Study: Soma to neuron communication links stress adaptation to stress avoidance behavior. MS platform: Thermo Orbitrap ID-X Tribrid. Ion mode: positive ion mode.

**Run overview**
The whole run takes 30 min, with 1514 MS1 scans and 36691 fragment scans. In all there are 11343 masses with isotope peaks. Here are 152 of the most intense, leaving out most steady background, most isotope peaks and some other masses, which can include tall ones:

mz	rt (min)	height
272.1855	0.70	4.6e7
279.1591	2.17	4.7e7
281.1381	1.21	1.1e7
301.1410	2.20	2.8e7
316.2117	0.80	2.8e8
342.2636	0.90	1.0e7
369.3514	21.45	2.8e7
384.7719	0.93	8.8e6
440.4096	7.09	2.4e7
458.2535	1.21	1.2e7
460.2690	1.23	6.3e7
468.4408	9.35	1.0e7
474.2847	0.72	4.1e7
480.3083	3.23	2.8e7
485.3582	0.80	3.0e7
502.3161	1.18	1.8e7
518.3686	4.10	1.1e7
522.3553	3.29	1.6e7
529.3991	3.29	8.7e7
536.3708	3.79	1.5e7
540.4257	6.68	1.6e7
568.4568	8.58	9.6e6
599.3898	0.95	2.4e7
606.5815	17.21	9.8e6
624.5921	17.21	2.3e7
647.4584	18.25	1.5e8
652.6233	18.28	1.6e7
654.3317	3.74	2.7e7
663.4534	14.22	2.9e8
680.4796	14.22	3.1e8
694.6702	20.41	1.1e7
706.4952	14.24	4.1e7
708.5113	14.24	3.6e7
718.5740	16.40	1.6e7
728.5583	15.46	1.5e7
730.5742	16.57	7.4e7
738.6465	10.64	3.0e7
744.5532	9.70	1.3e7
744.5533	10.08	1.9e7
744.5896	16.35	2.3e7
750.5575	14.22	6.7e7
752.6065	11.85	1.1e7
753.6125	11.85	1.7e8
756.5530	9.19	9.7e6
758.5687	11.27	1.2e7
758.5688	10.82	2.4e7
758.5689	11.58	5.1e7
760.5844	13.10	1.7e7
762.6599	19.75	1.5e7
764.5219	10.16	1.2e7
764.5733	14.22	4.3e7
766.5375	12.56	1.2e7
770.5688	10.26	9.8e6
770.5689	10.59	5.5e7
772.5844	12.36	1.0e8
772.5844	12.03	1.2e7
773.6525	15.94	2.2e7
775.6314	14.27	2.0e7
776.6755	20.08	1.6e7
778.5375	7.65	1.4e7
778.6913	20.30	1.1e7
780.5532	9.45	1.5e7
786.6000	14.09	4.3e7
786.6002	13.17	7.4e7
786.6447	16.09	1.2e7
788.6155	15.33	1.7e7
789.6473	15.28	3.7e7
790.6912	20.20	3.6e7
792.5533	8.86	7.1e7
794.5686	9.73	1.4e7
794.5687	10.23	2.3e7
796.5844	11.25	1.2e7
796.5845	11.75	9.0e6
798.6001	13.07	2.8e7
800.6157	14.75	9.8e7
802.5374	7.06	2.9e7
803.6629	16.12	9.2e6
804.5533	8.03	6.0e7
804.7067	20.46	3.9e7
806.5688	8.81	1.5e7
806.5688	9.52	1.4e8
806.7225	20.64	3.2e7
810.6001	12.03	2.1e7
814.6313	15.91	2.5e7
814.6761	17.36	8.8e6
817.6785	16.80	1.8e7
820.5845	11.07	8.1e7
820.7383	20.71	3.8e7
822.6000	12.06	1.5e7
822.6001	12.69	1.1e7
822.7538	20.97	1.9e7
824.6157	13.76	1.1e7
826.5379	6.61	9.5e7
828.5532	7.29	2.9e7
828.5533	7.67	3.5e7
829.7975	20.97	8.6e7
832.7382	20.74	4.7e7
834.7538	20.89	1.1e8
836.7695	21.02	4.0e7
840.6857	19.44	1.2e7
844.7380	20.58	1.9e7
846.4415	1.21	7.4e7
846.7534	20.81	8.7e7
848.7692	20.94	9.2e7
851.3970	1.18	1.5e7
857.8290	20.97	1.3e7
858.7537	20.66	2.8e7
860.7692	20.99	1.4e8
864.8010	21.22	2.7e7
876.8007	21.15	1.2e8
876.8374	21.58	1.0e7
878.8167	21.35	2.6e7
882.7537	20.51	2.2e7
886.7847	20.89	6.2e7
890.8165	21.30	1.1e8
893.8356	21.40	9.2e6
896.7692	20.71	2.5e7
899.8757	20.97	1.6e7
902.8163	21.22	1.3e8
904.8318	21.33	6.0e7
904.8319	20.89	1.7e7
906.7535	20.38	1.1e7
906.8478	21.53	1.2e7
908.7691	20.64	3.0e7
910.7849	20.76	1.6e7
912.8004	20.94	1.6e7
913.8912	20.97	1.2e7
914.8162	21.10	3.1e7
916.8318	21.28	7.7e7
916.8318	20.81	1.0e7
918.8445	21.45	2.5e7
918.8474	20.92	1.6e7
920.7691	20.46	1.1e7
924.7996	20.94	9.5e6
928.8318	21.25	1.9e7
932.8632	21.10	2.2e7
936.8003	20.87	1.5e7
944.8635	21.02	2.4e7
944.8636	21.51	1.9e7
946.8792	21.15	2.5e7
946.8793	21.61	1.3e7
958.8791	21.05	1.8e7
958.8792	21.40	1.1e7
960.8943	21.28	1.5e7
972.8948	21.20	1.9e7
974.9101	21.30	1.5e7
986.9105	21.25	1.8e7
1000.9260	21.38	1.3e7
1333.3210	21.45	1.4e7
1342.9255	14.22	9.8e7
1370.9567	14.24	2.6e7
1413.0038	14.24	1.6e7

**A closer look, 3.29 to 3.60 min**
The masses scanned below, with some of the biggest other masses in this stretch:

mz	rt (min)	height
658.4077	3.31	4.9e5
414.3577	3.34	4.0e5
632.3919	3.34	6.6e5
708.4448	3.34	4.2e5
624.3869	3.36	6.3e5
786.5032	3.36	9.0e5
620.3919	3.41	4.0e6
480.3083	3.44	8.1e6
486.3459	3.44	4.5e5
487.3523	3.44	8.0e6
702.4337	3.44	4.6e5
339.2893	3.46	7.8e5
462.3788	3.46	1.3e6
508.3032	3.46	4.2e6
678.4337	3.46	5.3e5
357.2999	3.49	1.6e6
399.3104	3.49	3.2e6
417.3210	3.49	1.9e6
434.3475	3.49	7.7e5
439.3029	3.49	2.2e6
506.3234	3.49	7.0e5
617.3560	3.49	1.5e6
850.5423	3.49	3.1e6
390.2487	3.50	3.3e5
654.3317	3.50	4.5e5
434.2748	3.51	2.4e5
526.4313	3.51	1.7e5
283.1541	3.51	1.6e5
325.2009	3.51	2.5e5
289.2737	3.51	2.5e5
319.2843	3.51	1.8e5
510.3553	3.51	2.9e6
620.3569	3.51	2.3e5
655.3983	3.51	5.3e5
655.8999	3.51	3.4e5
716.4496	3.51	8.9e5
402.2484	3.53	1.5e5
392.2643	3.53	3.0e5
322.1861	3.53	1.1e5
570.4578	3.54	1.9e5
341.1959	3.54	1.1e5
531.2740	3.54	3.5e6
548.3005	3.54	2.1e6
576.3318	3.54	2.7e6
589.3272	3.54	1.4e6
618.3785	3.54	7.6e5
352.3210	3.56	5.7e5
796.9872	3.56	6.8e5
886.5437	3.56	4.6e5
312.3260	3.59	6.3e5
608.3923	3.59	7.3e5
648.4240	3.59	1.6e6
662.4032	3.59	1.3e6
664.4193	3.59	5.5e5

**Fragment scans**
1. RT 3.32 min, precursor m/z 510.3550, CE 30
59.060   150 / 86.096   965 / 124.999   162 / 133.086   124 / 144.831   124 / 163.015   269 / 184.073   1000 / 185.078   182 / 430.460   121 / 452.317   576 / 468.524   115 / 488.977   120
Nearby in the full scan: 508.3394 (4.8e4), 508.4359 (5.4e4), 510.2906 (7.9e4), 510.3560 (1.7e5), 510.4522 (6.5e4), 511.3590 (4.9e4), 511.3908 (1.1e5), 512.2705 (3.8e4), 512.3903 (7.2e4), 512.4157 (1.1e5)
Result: C25H53NO7P+; most likely C25H52NO7P as [M+H]+. No structure assigned. Likely class: Glycerophospholipids.
Fragment ions: 184.073 = C5H15NO4P+; 163.015 = C5H8O4P+; 124.999 = C2H6O4P+; 86.096 = C5H12N+

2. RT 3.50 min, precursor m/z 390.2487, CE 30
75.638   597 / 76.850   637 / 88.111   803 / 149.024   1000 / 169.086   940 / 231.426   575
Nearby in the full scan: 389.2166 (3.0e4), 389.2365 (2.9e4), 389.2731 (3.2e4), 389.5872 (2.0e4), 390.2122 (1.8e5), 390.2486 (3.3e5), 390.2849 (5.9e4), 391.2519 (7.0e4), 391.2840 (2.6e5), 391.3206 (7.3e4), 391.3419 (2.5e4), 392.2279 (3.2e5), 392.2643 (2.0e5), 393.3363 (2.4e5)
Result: Ion formula probably C19H36NO7+. This scan alone may not settle the call.
Fragment ions: 169.086 = C9H13O3+; 149.024 = C8H5O3+; 88.111 = C5H14N+

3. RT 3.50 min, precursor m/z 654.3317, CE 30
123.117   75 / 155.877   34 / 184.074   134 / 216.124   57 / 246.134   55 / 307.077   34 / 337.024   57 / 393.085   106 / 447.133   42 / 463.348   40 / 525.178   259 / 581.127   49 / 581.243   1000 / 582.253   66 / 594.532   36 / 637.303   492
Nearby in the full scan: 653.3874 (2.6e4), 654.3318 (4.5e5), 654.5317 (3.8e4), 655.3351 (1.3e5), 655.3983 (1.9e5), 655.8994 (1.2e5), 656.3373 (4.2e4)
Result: Ion formula probably C33H54NO8P2+.
Fragment ions: 637.303 = C33H51O8P2+ (loss of NH3); 581.243 = C29H43O8P2+ (loss of C4H11N); 525.178 = C25H35O8P2+ (loss of C8H19N); 447.133 = C19H29O8P2+; 393.085 = C15H23O8P2+; 246.134 = C11H20NO5+; 216.124 = C10H18NO4+; 184.074 = C5H15NO4P+; 123.117 = C9H15+
Structure candidates for C33H50O8P2 [M+NH4]+, most likely first: CC(C)(C)c1ccc(OP2(=O)OCC3(CO2)COP(=O)(Oc2ccc(C(C)(C)C)cc2C(C)(C)C)OC3)c(C(C)(C)C)c1: 0.33; not listed: 0.67

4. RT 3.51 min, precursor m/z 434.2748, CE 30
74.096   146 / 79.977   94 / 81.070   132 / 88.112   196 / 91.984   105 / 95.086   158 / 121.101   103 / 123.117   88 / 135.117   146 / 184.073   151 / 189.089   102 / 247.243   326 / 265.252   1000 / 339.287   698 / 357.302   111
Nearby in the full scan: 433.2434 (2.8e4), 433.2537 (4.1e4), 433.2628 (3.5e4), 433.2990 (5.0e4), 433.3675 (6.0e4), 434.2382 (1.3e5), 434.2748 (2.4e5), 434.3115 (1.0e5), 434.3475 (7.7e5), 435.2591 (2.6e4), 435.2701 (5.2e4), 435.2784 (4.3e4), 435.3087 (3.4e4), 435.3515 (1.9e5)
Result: Ion formula probably C21H40NO8+. This spectrum alone may not be enough to confirm it. The spectrum may be mixed.
Fragment ions: 265.252 = C18H33O+ (loss of C3H7NO7); 135.117 = C10H15+; 123.117 = C9H15+; 121.101 = C9H13+; 95.086 = C7H11+; 81.070 = C6H9+

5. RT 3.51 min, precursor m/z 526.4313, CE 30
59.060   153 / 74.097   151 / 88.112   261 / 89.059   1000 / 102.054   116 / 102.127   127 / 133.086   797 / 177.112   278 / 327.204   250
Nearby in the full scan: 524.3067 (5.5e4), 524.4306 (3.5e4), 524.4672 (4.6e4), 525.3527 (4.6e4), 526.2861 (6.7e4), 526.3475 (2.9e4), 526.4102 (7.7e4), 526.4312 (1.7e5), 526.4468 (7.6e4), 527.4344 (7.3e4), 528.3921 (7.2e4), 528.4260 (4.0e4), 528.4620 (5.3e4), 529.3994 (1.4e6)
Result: Composition C27H60NO8+; not identified further. Likely class: Organooxygen compounds.

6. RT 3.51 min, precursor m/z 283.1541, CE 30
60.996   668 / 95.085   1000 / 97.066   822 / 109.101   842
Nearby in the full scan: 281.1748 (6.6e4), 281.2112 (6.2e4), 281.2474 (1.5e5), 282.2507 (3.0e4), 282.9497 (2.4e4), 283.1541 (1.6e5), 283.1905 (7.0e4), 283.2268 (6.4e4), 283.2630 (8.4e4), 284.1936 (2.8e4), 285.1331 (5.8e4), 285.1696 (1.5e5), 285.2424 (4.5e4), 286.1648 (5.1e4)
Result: Ion formula probably C15H23O5+. This scan alone may not settle the call. The spectrum may be mixed.
Fragment ions: 109.101 = C8H13+ (loss of C7H10O5); 95.085 = C7H11+ (loss of C8H12O5)

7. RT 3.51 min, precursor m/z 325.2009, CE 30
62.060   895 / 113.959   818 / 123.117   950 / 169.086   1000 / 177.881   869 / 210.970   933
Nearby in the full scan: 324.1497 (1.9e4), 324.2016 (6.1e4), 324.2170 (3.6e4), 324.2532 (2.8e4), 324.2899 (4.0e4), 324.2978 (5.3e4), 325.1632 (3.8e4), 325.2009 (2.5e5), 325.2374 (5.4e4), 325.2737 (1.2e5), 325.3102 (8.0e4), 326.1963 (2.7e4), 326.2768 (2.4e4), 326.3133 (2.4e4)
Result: Composition C18H29O5+; not identified further. This scan alone may not settle the call. Some main peaks are unassigned, so the spectrum may be mixed. The spectrum may be mixed.

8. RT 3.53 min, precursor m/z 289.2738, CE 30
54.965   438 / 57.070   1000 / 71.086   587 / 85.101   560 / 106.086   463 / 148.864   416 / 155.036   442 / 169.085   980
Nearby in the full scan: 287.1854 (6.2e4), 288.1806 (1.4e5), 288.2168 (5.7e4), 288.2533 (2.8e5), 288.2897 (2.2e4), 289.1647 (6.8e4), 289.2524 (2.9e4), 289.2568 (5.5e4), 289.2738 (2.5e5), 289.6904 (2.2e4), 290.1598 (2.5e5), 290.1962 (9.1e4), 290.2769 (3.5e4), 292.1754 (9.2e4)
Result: Ion formula probably C17H37O3+. Some main peaks are unassigned, so the spectrum may be mixed.

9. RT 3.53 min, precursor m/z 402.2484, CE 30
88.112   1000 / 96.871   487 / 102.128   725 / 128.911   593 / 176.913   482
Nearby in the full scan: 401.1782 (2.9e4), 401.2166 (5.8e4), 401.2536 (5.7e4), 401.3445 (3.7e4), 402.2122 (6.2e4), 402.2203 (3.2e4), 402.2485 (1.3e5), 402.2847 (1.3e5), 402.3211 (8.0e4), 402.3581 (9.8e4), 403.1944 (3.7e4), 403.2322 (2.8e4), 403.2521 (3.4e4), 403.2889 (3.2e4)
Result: Ion formula probably C20H36NO7+. This scan alone may not settle the call. The spectrum may be mixed.
Fragment ions: 102.128 = C6H16N+; 88.112 = C5H14N+

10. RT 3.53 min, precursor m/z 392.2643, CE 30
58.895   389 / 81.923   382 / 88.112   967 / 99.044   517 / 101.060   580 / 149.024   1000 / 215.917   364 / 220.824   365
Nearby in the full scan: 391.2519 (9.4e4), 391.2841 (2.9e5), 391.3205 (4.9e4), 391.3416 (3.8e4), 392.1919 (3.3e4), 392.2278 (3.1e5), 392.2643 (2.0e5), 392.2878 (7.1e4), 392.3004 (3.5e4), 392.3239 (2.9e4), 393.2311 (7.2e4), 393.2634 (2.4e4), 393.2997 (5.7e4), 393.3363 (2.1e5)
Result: Ion formula probably C19H38NO7+. This ion alone may not settle the call. The spectrum may be mixed.

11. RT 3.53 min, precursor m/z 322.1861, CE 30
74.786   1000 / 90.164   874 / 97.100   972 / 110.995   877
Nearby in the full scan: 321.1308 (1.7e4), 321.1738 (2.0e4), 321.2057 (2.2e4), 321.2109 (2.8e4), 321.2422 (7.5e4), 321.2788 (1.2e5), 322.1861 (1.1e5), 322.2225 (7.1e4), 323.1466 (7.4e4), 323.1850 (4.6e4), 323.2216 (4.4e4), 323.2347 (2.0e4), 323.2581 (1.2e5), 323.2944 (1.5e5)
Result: Composition C14H28NO7+; not identified further. This scan alone may not settle the call. Some main peaks are unassigned, so the spectrum may be mixed.

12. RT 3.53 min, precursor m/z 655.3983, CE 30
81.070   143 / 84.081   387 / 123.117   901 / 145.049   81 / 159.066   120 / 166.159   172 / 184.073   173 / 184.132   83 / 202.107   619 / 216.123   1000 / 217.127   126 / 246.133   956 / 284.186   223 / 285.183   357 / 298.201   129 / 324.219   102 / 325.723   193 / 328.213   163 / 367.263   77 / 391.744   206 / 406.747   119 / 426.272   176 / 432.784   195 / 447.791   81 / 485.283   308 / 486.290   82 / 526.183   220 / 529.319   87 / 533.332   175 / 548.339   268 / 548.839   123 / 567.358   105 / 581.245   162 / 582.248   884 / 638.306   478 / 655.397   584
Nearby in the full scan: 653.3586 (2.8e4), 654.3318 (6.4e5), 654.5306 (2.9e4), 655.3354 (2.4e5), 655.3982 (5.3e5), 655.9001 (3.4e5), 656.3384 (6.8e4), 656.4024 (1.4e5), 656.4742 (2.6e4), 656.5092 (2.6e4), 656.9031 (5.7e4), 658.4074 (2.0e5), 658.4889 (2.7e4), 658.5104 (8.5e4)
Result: By mass alone: 145.049 C6H9O4+, 123.117 C9H15+, 84.081 C5H10N+, 81.070 C6H9+. Commonly read as 84.081 (lysine or pipecolate immonium), though other structures fit. The spectrum may be mixed.

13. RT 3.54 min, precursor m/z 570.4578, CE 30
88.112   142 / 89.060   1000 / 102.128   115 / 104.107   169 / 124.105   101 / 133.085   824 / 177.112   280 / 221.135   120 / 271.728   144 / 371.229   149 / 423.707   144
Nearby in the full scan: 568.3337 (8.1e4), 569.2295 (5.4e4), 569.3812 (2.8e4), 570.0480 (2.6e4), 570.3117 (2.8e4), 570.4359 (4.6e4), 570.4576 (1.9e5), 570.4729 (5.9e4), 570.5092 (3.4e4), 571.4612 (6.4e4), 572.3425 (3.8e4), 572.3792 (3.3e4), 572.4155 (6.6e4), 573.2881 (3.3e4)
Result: C29H64NO9+; most likely C29H60O9 as [M+NH4]+. No structure assigned. Likely class: Organooxygen compounds.
Fragment ions: 177.112 = C8H17O4+; 133.085 = C6H13O3+; 89.060 = C4H9O2+
Structure candidates for C29H60O9 [M+NH4]+, most likely first: CCCCCCCCCCCC(C)OCCOCCOCCOCCOCCOCCOCCOCCO: 0.26; CCCCCCCCCCCCCOCCOCCOCCOCCOCCOCCOCCOCCO: 0.14; CCCCCCCCCCC(CC)OCCOCCOCCOCCOCCOCCOCCOCCO (in silico): 0.04; CCCCCCC(CCCCCC)OCCOCCOCCOCCOCCOCCOCCOCCO (in silico): 0.03; not listed: 0.53

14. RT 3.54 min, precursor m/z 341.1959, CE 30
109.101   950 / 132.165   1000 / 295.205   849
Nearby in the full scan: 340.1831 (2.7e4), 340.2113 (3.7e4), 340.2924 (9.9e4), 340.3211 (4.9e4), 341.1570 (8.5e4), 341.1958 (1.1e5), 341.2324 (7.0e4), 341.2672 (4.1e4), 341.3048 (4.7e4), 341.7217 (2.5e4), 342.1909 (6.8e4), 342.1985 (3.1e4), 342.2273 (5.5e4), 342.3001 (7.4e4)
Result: Ion formula probably C18H29O6+. This ion alone may not settle the call. The spectrum may be mixed.

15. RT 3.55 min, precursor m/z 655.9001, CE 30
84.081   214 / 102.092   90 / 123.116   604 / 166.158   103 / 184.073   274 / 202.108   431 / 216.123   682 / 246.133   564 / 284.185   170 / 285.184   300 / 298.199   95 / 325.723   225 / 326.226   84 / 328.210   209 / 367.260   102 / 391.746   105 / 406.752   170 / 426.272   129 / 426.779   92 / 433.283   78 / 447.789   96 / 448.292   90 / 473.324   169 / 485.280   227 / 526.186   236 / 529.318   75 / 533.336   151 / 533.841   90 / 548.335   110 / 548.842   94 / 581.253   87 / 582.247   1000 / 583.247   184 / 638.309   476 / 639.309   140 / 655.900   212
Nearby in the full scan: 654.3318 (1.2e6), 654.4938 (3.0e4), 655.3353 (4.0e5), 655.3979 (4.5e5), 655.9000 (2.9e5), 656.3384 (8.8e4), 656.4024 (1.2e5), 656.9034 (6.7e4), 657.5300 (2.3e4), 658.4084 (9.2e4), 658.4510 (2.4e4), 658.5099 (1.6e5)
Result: By mass alone: 123.116 C9H15+, 102.092 C5H12NO+, 84.081 C5H10N+. Commonly read as 84.081 (lysine or pipecolate immonium), though other structures fit. The spectrum may be mixed.

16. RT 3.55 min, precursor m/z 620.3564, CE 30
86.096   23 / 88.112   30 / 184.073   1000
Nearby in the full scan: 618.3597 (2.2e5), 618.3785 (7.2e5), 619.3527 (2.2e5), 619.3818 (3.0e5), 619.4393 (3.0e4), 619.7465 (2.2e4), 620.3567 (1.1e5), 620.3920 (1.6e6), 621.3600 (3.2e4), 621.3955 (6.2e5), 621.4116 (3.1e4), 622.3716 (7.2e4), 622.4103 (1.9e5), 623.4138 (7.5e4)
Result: Candidate ion formulas, none certain: C30H55NO10P+ 0.42. The spectrum may be mixed.

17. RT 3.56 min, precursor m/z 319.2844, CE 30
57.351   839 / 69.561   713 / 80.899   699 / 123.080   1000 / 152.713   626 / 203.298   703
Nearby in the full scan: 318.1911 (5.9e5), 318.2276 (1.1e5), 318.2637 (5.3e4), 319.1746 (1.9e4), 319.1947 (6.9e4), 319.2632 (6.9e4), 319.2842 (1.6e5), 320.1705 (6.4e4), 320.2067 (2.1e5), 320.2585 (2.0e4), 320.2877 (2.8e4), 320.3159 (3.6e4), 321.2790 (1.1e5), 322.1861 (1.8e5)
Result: Composition C18H39O4+; not identified further. This scan alone may not settle the call. Some main peaks are unassigned, so the spectrum may be mixed.

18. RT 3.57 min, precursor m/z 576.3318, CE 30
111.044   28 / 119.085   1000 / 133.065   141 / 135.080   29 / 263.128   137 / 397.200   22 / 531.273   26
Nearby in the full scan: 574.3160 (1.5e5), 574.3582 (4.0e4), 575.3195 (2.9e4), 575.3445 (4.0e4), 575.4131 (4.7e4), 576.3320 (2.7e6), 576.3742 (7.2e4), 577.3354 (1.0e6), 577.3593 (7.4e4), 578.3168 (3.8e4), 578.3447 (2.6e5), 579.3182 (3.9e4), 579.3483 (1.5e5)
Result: Candidate ion formulas, none certain: C35H46NO6+ 0.88. Assuming C35H46NO6+: assigned ions: 263.128 C15H19O4+, 133.065 C9H9O+, 119.085 C9H11+.

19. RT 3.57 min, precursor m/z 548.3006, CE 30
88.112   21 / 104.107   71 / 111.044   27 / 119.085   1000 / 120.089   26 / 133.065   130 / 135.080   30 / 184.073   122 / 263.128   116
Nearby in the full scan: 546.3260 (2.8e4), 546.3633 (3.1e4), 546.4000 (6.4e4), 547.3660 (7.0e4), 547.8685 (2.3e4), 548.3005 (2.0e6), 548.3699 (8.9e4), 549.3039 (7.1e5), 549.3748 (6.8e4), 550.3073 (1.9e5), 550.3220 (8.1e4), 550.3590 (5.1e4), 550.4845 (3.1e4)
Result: Ion formula probably C33H42NO6+.
Fragment ions: 263.128 = C15H19O4+; 133.065 = C9H9O+; 119.085 = C9H11+

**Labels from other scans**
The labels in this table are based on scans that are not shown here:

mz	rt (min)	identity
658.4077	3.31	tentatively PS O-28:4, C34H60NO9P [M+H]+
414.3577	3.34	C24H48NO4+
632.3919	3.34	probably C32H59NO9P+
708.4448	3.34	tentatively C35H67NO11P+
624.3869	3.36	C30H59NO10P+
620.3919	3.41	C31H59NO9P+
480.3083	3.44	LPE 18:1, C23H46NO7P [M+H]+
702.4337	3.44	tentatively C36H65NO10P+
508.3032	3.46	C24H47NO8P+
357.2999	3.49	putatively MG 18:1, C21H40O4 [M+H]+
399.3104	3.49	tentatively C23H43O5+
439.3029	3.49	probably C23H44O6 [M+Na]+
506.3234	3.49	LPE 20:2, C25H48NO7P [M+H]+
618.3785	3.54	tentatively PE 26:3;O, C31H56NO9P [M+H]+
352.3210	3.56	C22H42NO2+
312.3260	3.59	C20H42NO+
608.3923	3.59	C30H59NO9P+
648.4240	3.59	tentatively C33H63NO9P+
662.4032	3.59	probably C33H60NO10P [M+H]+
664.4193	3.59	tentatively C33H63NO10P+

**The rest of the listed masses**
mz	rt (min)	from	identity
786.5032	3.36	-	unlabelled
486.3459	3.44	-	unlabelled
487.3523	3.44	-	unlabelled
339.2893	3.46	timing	probably [M+H-H2O]+ of the molecule that gives 357.2999 (putatively MG 18:1)
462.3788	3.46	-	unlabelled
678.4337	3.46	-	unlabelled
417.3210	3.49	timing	probably [M+H]+ of the molecule that gives 439.3029 (C23H44O6)
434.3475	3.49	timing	probably [M+NH4]+ of the molecule that gives 439.3029 (C23H44O6)
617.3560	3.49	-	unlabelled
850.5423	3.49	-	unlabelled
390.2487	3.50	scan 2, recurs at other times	tentatively C19H36NO7+ (perhaps background, or a peak's tail)
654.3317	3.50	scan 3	tentatively C33H54NO8P2+
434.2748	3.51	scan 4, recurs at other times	tentatively C21H40NO8+ (the spectrum may be mixed) (perhaps background, or a peak's tail)
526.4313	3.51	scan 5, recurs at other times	C27H60NO8+ (perhaps background, or a peak's tail)
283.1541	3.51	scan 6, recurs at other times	tentatively C15H23O5+ (the spectrum may be mixed) (perhaps background, or a peak's tail)
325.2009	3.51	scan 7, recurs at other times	probably C18H29O5+ (the spectrum may be mixed) (perhaps background, or a peak's tail)
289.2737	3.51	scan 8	tentatively C17H37O3+ (the spectrum may be mixed)
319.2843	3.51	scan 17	probably C18H39O4+ (the spectrum may be mixed)
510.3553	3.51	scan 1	probably C25H52NO7P [M+H]+
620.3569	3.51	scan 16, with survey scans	probably an isotope peak of 617.3560
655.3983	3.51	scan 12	unlabelled
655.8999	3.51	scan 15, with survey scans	probably an isotope peak of 655.3983
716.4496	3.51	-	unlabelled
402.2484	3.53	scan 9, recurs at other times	tentatively C20H36NO7+ (the spectrum may be mixed) (perhaps background, or a peak's tail)
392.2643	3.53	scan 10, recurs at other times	tentatively C19H38NO7+ (the spectrum may be mixed) (perhaps background, or a peak's tail)
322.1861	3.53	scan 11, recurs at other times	probably C14H28NO7+ (the spectrum may be mixed) (perhaps background, or a peak's tail)
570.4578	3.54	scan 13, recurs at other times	probably C29H60O9 [M+NH4]+ (perhaps background, or a peak's tail)
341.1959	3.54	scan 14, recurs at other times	tentatively C18H29O6+ (the spectrum may be mixed) (perhaps background, or a peak's tail)
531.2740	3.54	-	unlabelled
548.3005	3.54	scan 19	tentatively C33H42NO6+
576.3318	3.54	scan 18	unlabelled
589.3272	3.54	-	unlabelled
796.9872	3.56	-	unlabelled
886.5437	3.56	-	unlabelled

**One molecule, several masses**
- At 3.49 min, 2 masses probably come from one molecule, putatively MG 18:1 (C21H40O4): 357.2999 [M+H]+ and 339.2893 [M+H-H2O]+.
- At 3.49 min, 3 masses probably come from one molecule, C23H44O6: 439.3029 [M+Na]+, 417.3210 [M+H]+ and 434.3475 [M+NH4]+.